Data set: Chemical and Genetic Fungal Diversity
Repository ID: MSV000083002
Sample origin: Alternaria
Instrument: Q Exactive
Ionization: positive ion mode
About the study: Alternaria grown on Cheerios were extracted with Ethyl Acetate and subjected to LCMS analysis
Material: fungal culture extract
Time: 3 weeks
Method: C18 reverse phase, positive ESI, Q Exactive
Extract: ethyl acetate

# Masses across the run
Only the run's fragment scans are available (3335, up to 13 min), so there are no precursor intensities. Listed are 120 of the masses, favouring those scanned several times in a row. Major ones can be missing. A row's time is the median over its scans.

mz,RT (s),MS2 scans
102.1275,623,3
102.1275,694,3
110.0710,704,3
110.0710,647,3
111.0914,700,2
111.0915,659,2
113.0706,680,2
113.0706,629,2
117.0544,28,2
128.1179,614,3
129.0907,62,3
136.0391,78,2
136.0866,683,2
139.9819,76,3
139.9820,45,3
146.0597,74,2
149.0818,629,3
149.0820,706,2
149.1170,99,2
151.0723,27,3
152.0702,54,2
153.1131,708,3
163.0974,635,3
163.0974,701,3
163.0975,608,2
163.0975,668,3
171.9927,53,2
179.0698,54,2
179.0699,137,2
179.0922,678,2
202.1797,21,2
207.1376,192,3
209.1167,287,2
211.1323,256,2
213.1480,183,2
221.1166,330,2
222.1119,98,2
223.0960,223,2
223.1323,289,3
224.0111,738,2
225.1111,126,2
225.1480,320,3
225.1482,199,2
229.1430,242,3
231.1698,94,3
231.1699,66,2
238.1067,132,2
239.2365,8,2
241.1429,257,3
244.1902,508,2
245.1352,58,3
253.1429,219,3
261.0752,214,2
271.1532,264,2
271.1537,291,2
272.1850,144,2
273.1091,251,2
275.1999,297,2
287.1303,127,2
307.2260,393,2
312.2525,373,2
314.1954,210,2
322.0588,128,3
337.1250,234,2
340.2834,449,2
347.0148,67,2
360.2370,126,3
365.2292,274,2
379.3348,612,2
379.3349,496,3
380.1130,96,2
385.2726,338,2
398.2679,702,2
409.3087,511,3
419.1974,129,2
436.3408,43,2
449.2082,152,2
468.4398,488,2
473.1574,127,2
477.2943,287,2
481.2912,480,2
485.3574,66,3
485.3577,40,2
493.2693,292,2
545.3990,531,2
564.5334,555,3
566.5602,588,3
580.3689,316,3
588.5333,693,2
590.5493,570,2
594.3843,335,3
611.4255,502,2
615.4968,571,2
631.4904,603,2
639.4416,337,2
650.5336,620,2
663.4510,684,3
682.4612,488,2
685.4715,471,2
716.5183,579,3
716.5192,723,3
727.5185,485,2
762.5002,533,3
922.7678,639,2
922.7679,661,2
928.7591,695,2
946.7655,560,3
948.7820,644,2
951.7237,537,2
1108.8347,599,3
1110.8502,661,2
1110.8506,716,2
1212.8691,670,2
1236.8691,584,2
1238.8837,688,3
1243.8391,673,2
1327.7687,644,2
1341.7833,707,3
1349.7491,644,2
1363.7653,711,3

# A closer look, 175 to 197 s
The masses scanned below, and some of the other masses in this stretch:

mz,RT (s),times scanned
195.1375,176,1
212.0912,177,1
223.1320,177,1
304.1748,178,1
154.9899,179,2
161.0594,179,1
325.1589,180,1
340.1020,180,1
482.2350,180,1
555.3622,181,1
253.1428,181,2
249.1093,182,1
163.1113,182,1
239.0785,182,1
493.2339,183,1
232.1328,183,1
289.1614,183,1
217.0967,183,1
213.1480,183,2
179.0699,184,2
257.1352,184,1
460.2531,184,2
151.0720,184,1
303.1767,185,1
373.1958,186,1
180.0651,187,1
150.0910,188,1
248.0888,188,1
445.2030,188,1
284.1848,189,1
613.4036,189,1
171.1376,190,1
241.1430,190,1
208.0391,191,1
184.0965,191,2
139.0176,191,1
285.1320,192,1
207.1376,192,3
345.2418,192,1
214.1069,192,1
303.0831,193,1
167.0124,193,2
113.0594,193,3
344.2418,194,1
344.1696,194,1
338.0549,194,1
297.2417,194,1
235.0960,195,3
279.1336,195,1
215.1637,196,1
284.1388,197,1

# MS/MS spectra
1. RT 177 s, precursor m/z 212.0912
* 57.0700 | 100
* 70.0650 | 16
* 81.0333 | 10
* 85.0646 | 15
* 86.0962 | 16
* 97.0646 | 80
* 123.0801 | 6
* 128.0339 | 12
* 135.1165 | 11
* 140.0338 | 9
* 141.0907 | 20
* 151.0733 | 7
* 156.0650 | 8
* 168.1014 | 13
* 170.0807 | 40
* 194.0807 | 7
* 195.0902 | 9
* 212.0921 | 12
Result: Ion C10H14NO4+, likely [M+H]+ of C10H13NO4; structure open.
Fragment ions:
- 57.0700 C4H9+
- 70.0650 C4H8N+
- 81.0333 C5H5O+
- 85.0646 C5H9O+
- 97.0646 C6H9O+
- 123.0801 C8H11O+
- 128.0339 C5H6NO3+
- 140.0338 C6H6NO3+
- 141.0907 C8H13O2+
- 156.0650 C7H10NO3+
- 168.1014 C9H14NO2+
- 170.0807 C8H12NO3+
- 194.0807 C10H12NO3+
- 212.0921 C10H14NO4+ (precursor)

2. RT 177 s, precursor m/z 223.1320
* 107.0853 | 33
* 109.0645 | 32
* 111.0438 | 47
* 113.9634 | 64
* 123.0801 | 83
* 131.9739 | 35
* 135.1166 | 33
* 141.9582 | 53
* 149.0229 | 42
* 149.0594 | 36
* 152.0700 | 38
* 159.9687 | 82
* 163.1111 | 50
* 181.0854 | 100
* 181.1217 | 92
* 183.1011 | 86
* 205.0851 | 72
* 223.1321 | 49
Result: Ion formula C13H19O3+; adduct and structure open.
Fragment ions:
- 107.0853 C8H11+
- 109.0645 C7H9O+
- 111.0438 C6H7O2+
- 123.0801 C8H11O+
- 135.1166 C10H15+
- 149.0594 C9H9O2+
- 163.1111 C11H15O+
- 181.0854 C10H13O3+
- 181.1217 C11H17O2+
- 183.1011 C10H15O3+
- 223.1321 C13H19O3+ (precursor)

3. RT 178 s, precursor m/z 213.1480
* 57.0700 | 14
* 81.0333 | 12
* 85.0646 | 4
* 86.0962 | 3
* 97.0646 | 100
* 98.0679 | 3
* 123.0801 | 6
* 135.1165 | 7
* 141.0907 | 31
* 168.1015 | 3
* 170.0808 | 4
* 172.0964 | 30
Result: Ion formula C12H21O3+; adduct and structure open.
Fragment ions:
- 57.0700 C4H9+
- 81.0333 C5H5O+
- 97.0646 C6H9O+
- 123.0801 C8H11O+
- 135.1165 C10H15+
- 141.0907 C8H13O2+

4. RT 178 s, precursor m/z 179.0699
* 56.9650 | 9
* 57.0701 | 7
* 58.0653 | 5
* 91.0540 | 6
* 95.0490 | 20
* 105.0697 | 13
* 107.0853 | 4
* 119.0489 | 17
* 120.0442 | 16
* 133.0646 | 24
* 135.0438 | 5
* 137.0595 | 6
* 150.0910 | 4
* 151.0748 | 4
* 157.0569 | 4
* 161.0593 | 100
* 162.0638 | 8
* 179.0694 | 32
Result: Ion C10H11O3+, likely [M+H]+ of C10H10O3; structure open.
Fragment ions:
- 91.0540 C7H7+
- 95.0490 C6H7O+
- 105.0697 C8H9+
- 107.0853 C8H11+
- 119.0489 C8H7O+
- 133.0646 C9H9O+
- 135.0438 C8H7O2+
- 137.0595 C8H9O2+
- 161.0593 C10H9O2+
- 179.0694 C10H11O3+ (precursor)

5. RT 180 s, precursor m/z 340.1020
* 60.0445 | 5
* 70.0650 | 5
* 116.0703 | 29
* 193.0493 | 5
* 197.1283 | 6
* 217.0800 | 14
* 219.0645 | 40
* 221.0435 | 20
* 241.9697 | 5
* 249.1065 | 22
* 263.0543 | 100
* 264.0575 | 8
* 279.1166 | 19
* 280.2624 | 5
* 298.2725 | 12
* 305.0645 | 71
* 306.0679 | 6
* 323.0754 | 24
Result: Ion formula C15H18NO8+; adduct and structure open.
Fragment ions:
- 193.0493 C10H9O4+
- 219.0645 C12H11O4+
- 221.0435 C11H9O5+
- 263.0543 C13H11O6+
- 305.0645 C15H13O7+
- 323.0754 C15H15O8+

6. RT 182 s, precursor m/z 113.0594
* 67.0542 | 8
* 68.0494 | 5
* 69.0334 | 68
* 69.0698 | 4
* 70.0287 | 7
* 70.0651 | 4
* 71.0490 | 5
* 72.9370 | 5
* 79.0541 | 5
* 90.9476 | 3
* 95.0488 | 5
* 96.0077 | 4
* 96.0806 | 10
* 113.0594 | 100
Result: Ion formula C6H9O2+; adduct and structure open. Possibly formed in the source.
Fragment ions:
- 67.0542 C5H7+
- 69.0334 C4H5O+
- 69.0698 C5H9+
- 71.0490 C4H7O+
- 95.0488 C6H7O+
- 113.0594 C6H9O2+ (precursor)

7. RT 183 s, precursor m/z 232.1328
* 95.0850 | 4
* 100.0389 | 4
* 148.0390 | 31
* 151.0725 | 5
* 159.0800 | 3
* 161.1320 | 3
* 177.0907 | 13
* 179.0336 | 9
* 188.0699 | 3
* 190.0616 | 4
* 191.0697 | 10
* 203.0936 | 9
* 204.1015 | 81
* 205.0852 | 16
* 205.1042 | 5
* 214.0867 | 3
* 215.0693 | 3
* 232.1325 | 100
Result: Ion C14H18NO2+, likely [M+H]+ of C14H17NO2; structure open. A better scan would help confirm this.
Fragment ions:
- 95.0850 C7H11+
- 100.0389 C4H6NO2+
- 148.0390 C8H6NO2+
- 159.0800 C11H11O+
- 177.0907 C11H13O2+
- 188.0699 C11H10NO2+
- 203.0936 C12H13NO2+•
- 204.1015 C12H14NO2+
- 232.1325 C14H18NO2+ (precursor)

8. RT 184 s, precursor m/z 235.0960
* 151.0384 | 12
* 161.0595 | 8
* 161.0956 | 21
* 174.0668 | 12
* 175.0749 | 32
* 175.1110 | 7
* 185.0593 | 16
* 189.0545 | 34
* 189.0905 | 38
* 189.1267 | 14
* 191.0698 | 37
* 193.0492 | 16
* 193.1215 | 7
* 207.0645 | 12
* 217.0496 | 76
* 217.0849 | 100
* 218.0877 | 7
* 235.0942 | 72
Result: Ion formula C13H15O4+; adduct and structure open.
Fragment ions:
- 151.0384 C8H7O3+
- 161.0595 C10H9O2+
- 161.0956 C11H13O+
- 174.0668 C11H10O2+•
- 175.0749 C11H11O2+
- 185.0593 C12H9O2+
- 189.0545 C11H9O3+
- 189.0905 C12H13O2+
- 191.0698 C11H11O3+
- 193.0492 C10H9O4+
- 207.0645 C11H11O4+
- 217.0849 C13H13O3+
- 235.0942 C13H15O4+ (precursor)

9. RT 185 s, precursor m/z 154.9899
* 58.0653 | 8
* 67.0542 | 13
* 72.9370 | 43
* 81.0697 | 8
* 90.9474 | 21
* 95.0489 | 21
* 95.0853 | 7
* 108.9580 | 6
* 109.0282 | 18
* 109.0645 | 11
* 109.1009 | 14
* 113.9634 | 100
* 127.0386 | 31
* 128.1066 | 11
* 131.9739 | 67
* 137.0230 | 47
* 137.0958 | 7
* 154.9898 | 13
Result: Likely iron adduct ion: FeC4H7N2O+.

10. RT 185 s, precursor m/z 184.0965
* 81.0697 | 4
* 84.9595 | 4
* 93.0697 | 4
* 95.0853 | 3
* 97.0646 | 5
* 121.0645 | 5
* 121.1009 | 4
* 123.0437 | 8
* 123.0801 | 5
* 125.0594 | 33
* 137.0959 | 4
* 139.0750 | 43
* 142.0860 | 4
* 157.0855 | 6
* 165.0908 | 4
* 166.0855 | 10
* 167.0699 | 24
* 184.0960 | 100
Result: Ion formula C9H14NO3+; adduct and structure open.
Fragment ions:
- 81.0697 C6H9+
- 93.0697 C7H9+
- 95.0853 C7H11+
- 97.0646 C6H9O+
- 121.0645 C8H9O+
- 123.0437 C7H7O2+
- 123.0801 C8H11O+
- 125.0594 C7H9O2+
- 139.0750 C8H11O2+
- 142.0860 C7H12NO2+
- 157.0855 C8H13O3+
- 166.0855 C9H12NO2+
- 167.0699 C9H11O3+
- 184.0960 C9H14NO3+ (precursor)

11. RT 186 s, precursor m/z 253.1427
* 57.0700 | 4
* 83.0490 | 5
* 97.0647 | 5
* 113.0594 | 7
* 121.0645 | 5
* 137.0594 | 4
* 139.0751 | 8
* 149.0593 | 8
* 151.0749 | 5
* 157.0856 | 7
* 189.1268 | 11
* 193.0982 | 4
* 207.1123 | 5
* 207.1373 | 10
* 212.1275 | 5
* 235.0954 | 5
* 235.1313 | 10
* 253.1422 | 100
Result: Mass differences fit H2O to 235.1313, CH2O2 to 207.1373, CH2O2 + H2O to 189.1268. Small ions: 157.0856 C8H13O3+, 139.0751 C8H11O2+, 137.0594 C8H9O2+, 121.0645 C8H9O+, 113.0594 C6H9O2+, 97.0647 C6H9O+, 83.0490 C5H7O+, 57.0700 C4H9+.

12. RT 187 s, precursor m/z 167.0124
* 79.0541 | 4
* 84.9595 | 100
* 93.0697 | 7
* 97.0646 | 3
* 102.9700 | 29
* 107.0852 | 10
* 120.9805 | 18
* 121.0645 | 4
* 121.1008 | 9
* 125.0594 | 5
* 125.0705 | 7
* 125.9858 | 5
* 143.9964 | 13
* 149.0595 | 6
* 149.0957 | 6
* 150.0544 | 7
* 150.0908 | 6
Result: Likely inorganic or metal-containing ion.

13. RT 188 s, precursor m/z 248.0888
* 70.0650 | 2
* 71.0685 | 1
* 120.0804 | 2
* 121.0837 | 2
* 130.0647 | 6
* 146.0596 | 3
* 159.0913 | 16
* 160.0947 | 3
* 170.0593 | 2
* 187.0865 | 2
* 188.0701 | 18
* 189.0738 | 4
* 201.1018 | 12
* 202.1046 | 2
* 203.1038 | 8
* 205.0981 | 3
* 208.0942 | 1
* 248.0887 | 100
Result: Best ion formula, uncertain: C11H15NNaO4+. A better scan would help confirm this.

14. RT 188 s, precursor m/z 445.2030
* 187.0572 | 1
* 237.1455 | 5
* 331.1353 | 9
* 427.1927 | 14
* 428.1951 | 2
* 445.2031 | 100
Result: Best ion formula, uncertain: C19H34NaO10+.
Fragment ions:
- 187.0572 C6H12NaO5+
- 237.1455 C12H22NaO3+
- 331.1353 C13H24NaO8+
- 427.1927 C19H32NaO9+
- 445.2031 C19H34NaO10+ (precursor)

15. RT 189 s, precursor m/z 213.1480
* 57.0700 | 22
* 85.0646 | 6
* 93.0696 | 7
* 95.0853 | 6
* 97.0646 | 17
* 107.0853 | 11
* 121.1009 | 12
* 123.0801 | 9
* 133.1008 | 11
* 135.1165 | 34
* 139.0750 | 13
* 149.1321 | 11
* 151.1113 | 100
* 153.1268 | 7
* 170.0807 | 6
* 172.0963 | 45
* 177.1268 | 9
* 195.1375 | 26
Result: Ion C12H21O3+, likely [M+H]+ of C12H20O3; structure open.
Fragment ions:
- 57.0700 C4H9+
- 85.0646 C5H9O+
- 93.0696 C7H9+
- 95.0853 C7H11+
- 97.0646 C6H9O+
- 107.0853 C8H11+
- 121.1009 C9H13+
- 123.0801 C8H11O+
- 133.1008 C10H13+
- 135.1165 C10H15+
- 139.0750 C8H11O2+
- 149.1321 C11H17+
- 151.1113 C10H15O+
- 153.1268 C10H17O+
- 177.1268 C12H17O+
- 195.1375 C12H19O2+

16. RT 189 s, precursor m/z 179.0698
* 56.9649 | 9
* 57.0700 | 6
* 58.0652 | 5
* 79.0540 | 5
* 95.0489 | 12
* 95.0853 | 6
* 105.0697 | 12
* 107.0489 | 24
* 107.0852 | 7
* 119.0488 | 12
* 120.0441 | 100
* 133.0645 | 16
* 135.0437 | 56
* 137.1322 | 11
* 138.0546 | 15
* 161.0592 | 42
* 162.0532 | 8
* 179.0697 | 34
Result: Ion formula C10H11O3+; adduct and structure open. Possibly formed in the source.
Fragment ions:
- 79.0540 C6H7+
- 95.0489 C6H7O+
- 95.0853 C7H11+
- 105.0697 C8H9+
- 107.0489 C7H7O+
- 107.0852 C8H11+
- 119.0488 C8H7O+
- 133.0645 C9H9O+
- 135.0437 C8H7O2+
- 161.0592 C10H9O2+
- 179.0697 C10H11O3+ (precursor)

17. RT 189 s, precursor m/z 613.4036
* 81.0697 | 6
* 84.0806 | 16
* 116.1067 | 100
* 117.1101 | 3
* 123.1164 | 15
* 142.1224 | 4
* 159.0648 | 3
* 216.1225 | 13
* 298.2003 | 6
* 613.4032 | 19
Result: Best ion formula, uncertain: C32H57N2O9+.
Fragment ions:
- 81.0697 C6H9+
- 84.0806 C5H10N+
- 116.1067 C6H14NO+
- 123.1164 C9H15+
- 142.1224 C8H16NO+
- 216.1225 C10H18NO4+
- 298.2003 C16H28NO4+
- 613.4032 C32H57N2O9+ (precursor)

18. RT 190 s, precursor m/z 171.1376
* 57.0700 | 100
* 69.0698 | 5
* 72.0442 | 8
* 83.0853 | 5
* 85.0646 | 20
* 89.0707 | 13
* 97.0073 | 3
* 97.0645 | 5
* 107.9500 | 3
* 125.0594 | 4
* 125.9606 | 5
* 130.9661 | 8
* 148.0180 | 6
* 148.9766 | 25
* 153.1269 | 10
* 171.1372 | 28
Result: Ion C10H19O2+, likely [M+H]+ of C10H18O2; structure open. A better scan would help confirm this.
Fragment ions:
- 57.0700 C4H9+
- 69.0698 C5H9+
- 83.0853 C6H11+
- 85.0646 C5H9O+
- 97.0645 C6H9O+
- 153.1269 C10H17O+
- 171.1372 C10H19O2+ (precursor)

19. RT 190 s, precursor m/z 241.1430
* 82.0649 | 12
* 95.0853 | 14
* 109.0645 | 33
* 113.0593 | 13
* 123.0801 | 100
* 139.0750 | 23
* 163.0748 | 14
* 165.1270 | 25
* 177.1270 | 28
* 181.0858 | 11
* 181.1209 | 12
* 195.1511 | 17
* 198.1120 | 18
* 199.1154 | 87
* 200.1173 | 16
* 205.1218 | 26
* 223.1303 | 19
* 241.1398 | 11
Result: Ion C13H21O4+, likely [M+H]+ of C13H20O4; structure open.
Fragment ions:
- 95.0853 C7H11+
- 109.0645 C7H9O+
- 113.0593 C6H9O2+
- 123.0801 C8H11O+
- 139.0750 C8H11O2+
- 163.0748 C10H11O2+
- 165.1270 C11H17O+
- 177.1270 C12H17O+
- 181.0858 C10H13O3+
- 181.1209 C11H17O2+
- 205.1218 C13H17O2+

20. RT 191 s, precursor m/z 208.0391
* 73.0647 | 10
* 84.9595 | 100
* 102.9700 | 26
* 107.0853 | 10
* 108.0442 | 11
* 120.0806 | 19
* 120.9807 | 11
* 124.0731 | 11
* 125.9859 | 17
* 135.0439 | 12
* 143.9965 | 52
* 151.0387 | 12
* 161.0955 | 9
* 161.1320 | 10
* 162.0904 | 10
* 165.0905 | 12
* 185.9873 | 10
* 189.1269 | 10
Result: Small ions: 73.0647 C4H9O+.

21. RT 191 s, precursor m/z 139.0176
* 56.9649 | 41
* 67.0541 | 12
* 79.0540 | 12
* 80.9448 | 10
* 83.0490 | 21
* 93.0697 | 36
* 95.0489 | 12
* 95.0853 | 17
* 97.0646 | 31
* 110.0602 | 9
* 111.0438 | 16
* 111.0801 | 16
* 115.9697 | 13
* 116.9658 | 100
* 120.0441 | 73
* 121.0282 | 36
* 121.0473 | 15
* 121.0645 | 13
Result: Unknown.

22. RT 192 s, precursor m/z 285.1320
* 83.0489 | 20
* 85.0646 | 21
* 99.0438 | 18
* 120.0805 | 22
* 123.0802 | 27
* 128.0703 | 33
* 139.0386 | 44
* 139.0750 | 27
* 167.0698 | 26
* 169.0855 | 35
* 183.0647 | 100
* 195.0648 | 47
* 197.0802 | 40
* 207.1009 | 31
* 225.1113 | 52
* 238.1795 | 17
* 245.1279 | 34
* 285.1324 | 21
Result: Mass differences fit C2H4O2 to 225.1113, C6H10O4 to 139.0750, C6H10O5 to 123.0802. Small ions: 139.0386 C7H7O3+, 128.0703 C6H10NO2+, 123.0802 C8H11O+, 120.0805 C8H10N+, 99.0438 C5H7O2+, 85.0646 C5H9O+, 83.0489 C5H7O+. Commonly read as 120.0805 (phenylalanine immonium), though other structures fit.

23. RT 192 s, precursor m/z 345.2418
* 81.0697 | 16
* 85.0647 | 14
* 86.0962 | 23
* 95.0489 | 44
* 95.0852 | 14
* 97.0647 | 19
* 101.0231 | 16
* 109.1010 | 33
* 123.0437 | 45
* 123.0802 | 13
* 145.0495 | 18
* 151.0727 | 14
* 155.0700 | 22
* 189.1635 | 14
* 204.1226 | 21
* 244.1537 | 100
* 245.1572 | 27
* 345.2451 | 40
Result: Small ions: 155.0700 C8H11O3+, 145.0495 C6H9O4+, 123.0802 C8H11O+, 123.0437 C7H7O2+, 109.1010 C8H13+, 101.0231 C4H5O3+, 97.0647 C6H9O+, 95.0852 C7H11+, 95.0489 C6H7O+, 86.0962 C5H12N+, 85.0647 C5H9O+, 81.0697 C6H9+. Commonly read as 86.0962 (leucine or isoleucine immonium), though other structures fit.

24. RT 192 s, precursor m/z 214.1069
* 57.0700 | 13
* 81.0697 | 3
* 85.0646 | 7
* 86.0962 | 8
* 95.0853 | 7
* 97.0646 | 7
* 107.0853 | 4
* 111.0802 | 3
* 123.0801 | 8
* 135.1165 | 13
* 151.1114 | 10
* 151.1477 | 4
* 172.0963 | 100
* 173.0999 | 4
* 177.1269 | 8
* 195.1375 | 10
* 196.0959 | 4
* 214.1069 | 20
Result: Ion formula C10H16NO4+; adduct and structure open.
Fragment ions:
- 57.0700 C4H9+
- 85.0646 C5H9O+
- 86.0962 C5H12N+
- 95.0853 C7H11+
- 97.0646 C6H9O+
- 107.0853 C8H11+
- 123.0801 C8H11O+
- 172.0963 C8H14NO3+
- 214.1069 C10H16NO4+ (precursor)

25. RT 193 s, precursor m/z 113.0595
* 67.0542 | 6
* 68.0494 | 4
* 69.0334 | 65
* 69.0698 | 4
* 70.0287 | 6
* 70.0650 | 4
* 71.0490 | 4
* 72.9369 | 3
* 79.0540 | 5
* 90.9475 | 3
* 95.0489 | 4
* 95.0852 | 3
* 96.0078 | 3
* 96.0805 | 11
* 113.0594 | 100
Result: Ion formula C6H9O2+; adduct and structure open.
Fragment ions:
- 67.0542 C5H7+
- 69.0334 C4H5O+
- 69.0698 C5H9+
- 71.0490 C4H7O+
- 95.0489 C6H7O+
- 113.0594 C6H9O2+ (precursor)
Candidates for C6H10O3 [M+H-H2O]+, with the chance of each:
- 0.39 (Hydroxyethyl)methacrylate, C=C(C)C(=O)OCCO
- 0.61 not listed

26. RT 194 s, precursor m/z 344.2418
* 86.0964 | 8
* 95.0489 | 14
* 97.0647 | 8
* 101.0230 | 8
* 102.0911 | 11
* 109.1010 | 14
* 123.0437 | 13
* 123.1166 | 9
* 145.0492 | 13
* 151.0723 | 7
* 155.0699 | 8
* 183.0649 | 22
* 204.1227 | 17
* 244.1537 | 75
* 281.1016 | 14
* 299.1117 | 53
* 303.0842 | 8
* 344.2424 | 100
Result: Ion C18H34NO5+, likely [M+H]+ of C18H33NO5; structure open. A better scan would help confirm this.
Fragment ions:
- 86.0964 C5H12N+
- 95.0489 C6H7O+
- 97.0647 C6H9O+
- 101.0230 C4H5O3+
- 102.0911 C5H12NO+
- 109.1010 C8H13+
- 123.0437 C7H7O2+
- 123.1166 C9H15+
- 145.0492 C6H9O4+
- 155.0699 C8H11O3+
- 183.0649 C9H11O4+
- 204.1227 C9H18NO4+
- 244.1537 C12H22NO4+
- 344.2424 C18H34NO5+ (precursor)

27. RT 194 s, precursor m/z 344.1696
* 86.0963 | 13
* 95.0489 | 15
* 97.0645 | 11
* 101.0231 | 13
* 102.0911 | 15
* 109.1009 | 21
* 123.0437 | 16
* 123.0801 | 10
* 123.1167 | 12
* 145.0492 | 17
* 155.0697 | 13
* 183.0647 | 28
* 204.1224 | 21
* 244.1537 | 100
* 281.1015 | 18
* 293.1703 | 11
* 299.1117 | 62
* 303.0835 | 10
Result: Best ion formula, uncertain: C16H26NO7+. This ion alone may not settle the call.
Fragment ions:
- 86.0963 C5H12N+
- 95.0489 C6H7O+
- 97.0645 C6H9O+
- 101.0231 C4H5O3+
- 102.0911 C5H12NO+
- 109.1009 C8H13+
- 123.0437 C7H7O2+
- 123.0801 C8H11O+
- 123.1167 C9H15+
- 145.0492 C6H9O4+
- 155.0697 C8H11O3+
- 183.0647 C9H11O4+
- 204.1224 C9H18NO4+
- 244.1537 C12H22NO4+
- 281.1015 C14H17O6+
- 299.1117 C14H19O7+

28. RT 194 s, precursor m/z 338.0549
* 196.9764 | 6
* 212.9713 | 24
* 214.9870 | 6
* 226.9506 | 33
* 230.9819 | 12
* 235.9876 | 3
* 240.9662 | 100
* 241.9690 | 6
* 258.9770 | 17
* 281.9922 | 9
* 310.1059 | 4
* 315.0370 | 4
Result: Likely inorganic or metal-containing ion.

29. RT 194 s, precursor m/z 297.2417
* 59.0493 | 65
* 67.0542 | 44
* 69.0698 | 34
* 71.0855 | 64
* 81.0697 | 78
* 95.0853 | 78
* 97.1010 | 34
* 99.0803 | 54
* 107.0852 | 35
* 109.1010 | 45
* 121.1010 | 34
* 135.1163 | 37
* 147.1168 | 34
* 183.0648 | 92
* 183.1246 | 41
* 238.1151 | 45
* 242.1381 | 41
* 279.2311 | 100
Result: Ion formula C18H33O3+; adduct and structure open.
Fragment ions:
- 59.0493 C3H7O+
- 67.0542 C5H7+
- 69.0698 C5H9+
- 71.0855 C5H11+
- 81.0697 C6H9+
- 95.0853 C7H11+
- 97.1010 C7H13+
- 99.0803 C6H11O+
- 107.0852 C8H11+
- 109.1010 C8H13+
- 121.1010 C9H13+
- 135.1163 C10H15+
- 147.1168 C11H15+
- 279.2311 C18H31O2+

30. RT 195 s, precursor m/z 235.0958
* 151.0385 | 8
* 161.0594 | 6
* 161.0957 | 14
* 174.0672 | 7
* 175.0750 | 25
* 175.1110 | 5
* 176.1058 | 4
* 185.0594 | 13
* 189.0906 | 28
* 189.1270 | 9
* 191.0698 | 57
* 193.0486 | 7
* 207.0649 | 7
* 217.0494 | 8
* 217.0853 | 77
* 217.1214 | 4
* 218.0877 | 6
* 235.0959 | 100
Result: Ion formula C13H15O4+; adduct and structure open.
Fragment ions:
- 151.0385 C8H7O3+
- 161.0594 C10H9O2+
- 161.0957 C11H13O+
- 175.0750 C11H11O2+
- 185.0594 C12H9O2+
- 189.0906 C12H13O2+
- 191.0698 C11H11O3+
- 193.0486 C10H9O4+
- 207.0649 C11H11O4+
- 217.0853 C13H13O3+
- 235.0959 C13H15O4+ (precursor)

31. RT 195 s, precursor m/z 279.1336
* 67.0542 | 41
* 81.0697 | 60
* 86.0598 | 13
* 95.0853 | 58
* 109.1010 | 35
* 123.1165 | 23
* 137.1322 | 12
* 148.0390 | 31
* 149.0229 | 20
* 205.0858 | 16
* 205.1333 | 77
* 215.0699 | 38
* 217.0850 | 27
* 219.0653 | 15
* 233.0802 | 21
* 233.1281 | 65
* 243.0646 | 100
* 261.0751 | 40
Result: Mass differences fit CH2O2 to 233.1281, C2H2O3 to 205.1333. Small ions: 137.1322 C10H17+, 123.1165 C9H15+, 109.1010 C8H13+, 95.0853 C7H11+, 86.0598 C4H8NO+, 81.0697 C6H9+, 67.0542 C5H7+.

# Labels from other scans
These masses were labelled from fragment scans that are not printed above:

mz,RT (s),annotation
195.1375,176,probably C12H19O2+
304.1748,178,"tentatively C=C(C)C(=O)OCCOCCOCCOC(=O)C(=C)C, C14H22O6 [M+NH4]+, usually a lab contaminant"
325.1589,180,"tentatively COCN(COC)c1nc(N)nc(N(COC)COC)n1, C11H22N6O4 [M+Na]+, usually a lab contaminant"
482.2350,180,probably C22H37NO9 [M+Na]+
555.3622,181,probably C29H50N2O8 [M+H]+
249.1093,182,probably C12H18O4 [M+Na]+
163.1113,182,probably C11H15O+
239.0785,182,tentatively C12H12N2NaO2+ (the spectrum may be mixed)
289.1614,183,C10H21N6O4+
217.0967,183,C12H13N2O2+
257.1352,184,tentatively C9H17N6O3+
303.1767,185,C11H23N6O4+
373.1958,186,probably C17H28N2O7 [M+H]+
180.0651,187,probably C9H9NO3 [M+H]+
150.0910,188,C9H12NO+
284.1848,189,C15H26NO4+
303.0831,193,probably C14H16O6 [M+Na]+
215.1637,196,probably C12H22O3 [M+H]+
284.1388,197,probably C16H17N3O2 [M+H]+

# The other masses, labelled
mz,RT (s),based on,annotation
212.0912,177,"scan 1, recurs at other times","probably C10H13NO4 [M+H]+ (perhaps background, or a peak's tail)"
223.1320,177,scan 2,C13H19O3+
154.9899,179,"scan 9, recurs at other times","probably an iron adduct ion (perhaps background, or a peak's tail)"
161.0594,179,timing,probably [M+H-H2O]+ of the molecule that gives 179.0699 (C10H10O3)
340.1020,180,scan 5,C15H18NO8+
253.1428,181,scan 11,unlabelled
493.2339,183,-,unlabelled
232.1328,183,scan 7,probably C14H17NO2 [M+H]+
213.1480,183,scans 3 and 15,probably C12H20O3 [M+H]+
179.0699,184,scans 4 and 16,probably C10H10O3 [M+H]+
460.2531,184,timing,probably [M+H]+ of the molecule that gives 482.2350 (C22H37NO9)
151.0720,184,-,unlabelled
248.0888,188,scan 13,tentatively C11H15NNaO4+
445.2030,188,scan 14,tentatively C19H34NaO10+
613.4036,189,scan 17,tentatively C32H57N2O9+
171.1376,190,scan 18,probably C10H18O2 [M+H]+
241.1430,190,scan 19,probably C13H20O4 [M+H]+
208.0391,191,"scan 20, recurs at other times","unlabelled (perhaps background, or a peak's tail)"
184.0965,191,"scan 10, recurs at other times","C9H14NO3+ (perhaps background, or a peak's tail)"
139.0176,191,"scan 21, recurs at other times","unlabelled (perhaps background, or a peak's tail)"
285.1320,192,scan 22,unlabelled
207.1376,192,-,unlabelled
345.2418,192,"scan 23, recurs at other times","unlabelled (perhaps background, or a peak's tail)"
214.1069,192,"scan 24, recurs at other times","C10H16NO4+ (perhaps background, or a peak's tail)"
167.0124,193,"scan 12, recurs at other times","probably an inorganic or metal-containing ion (perhaps background, or a peak's tail)"
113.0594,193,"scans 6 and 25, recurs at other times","C6H9O2+ (perhaps background, or a peak's tail)"
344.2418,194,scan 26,probably C18H33NO5 [M+H]+
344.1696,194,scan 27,tentatively C16H26NO7+
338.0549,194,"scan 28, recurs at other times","probably an inorganic or metal-containing ion (perhaps background, or a peak's tail)"
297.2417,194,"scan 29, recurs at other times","C18H33O3+ (perhaps background, or a peak's tail)"
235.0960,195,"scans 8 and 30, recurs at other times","C13H15O4+ (perhaps background, or a peak's tail)"
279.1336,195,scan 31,unlabelled

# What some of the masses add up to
- At 180 s, 2 masses probably come from one molecule, C22H37NO9: 482.2350 [M+Na]+ and 460.2531 [M+H]+.
- At 184 s, 2 masses probably come from one molecule, C10H10O3: 179.0699 [M+H]+ and 161.0594 [M+H-H2O]+.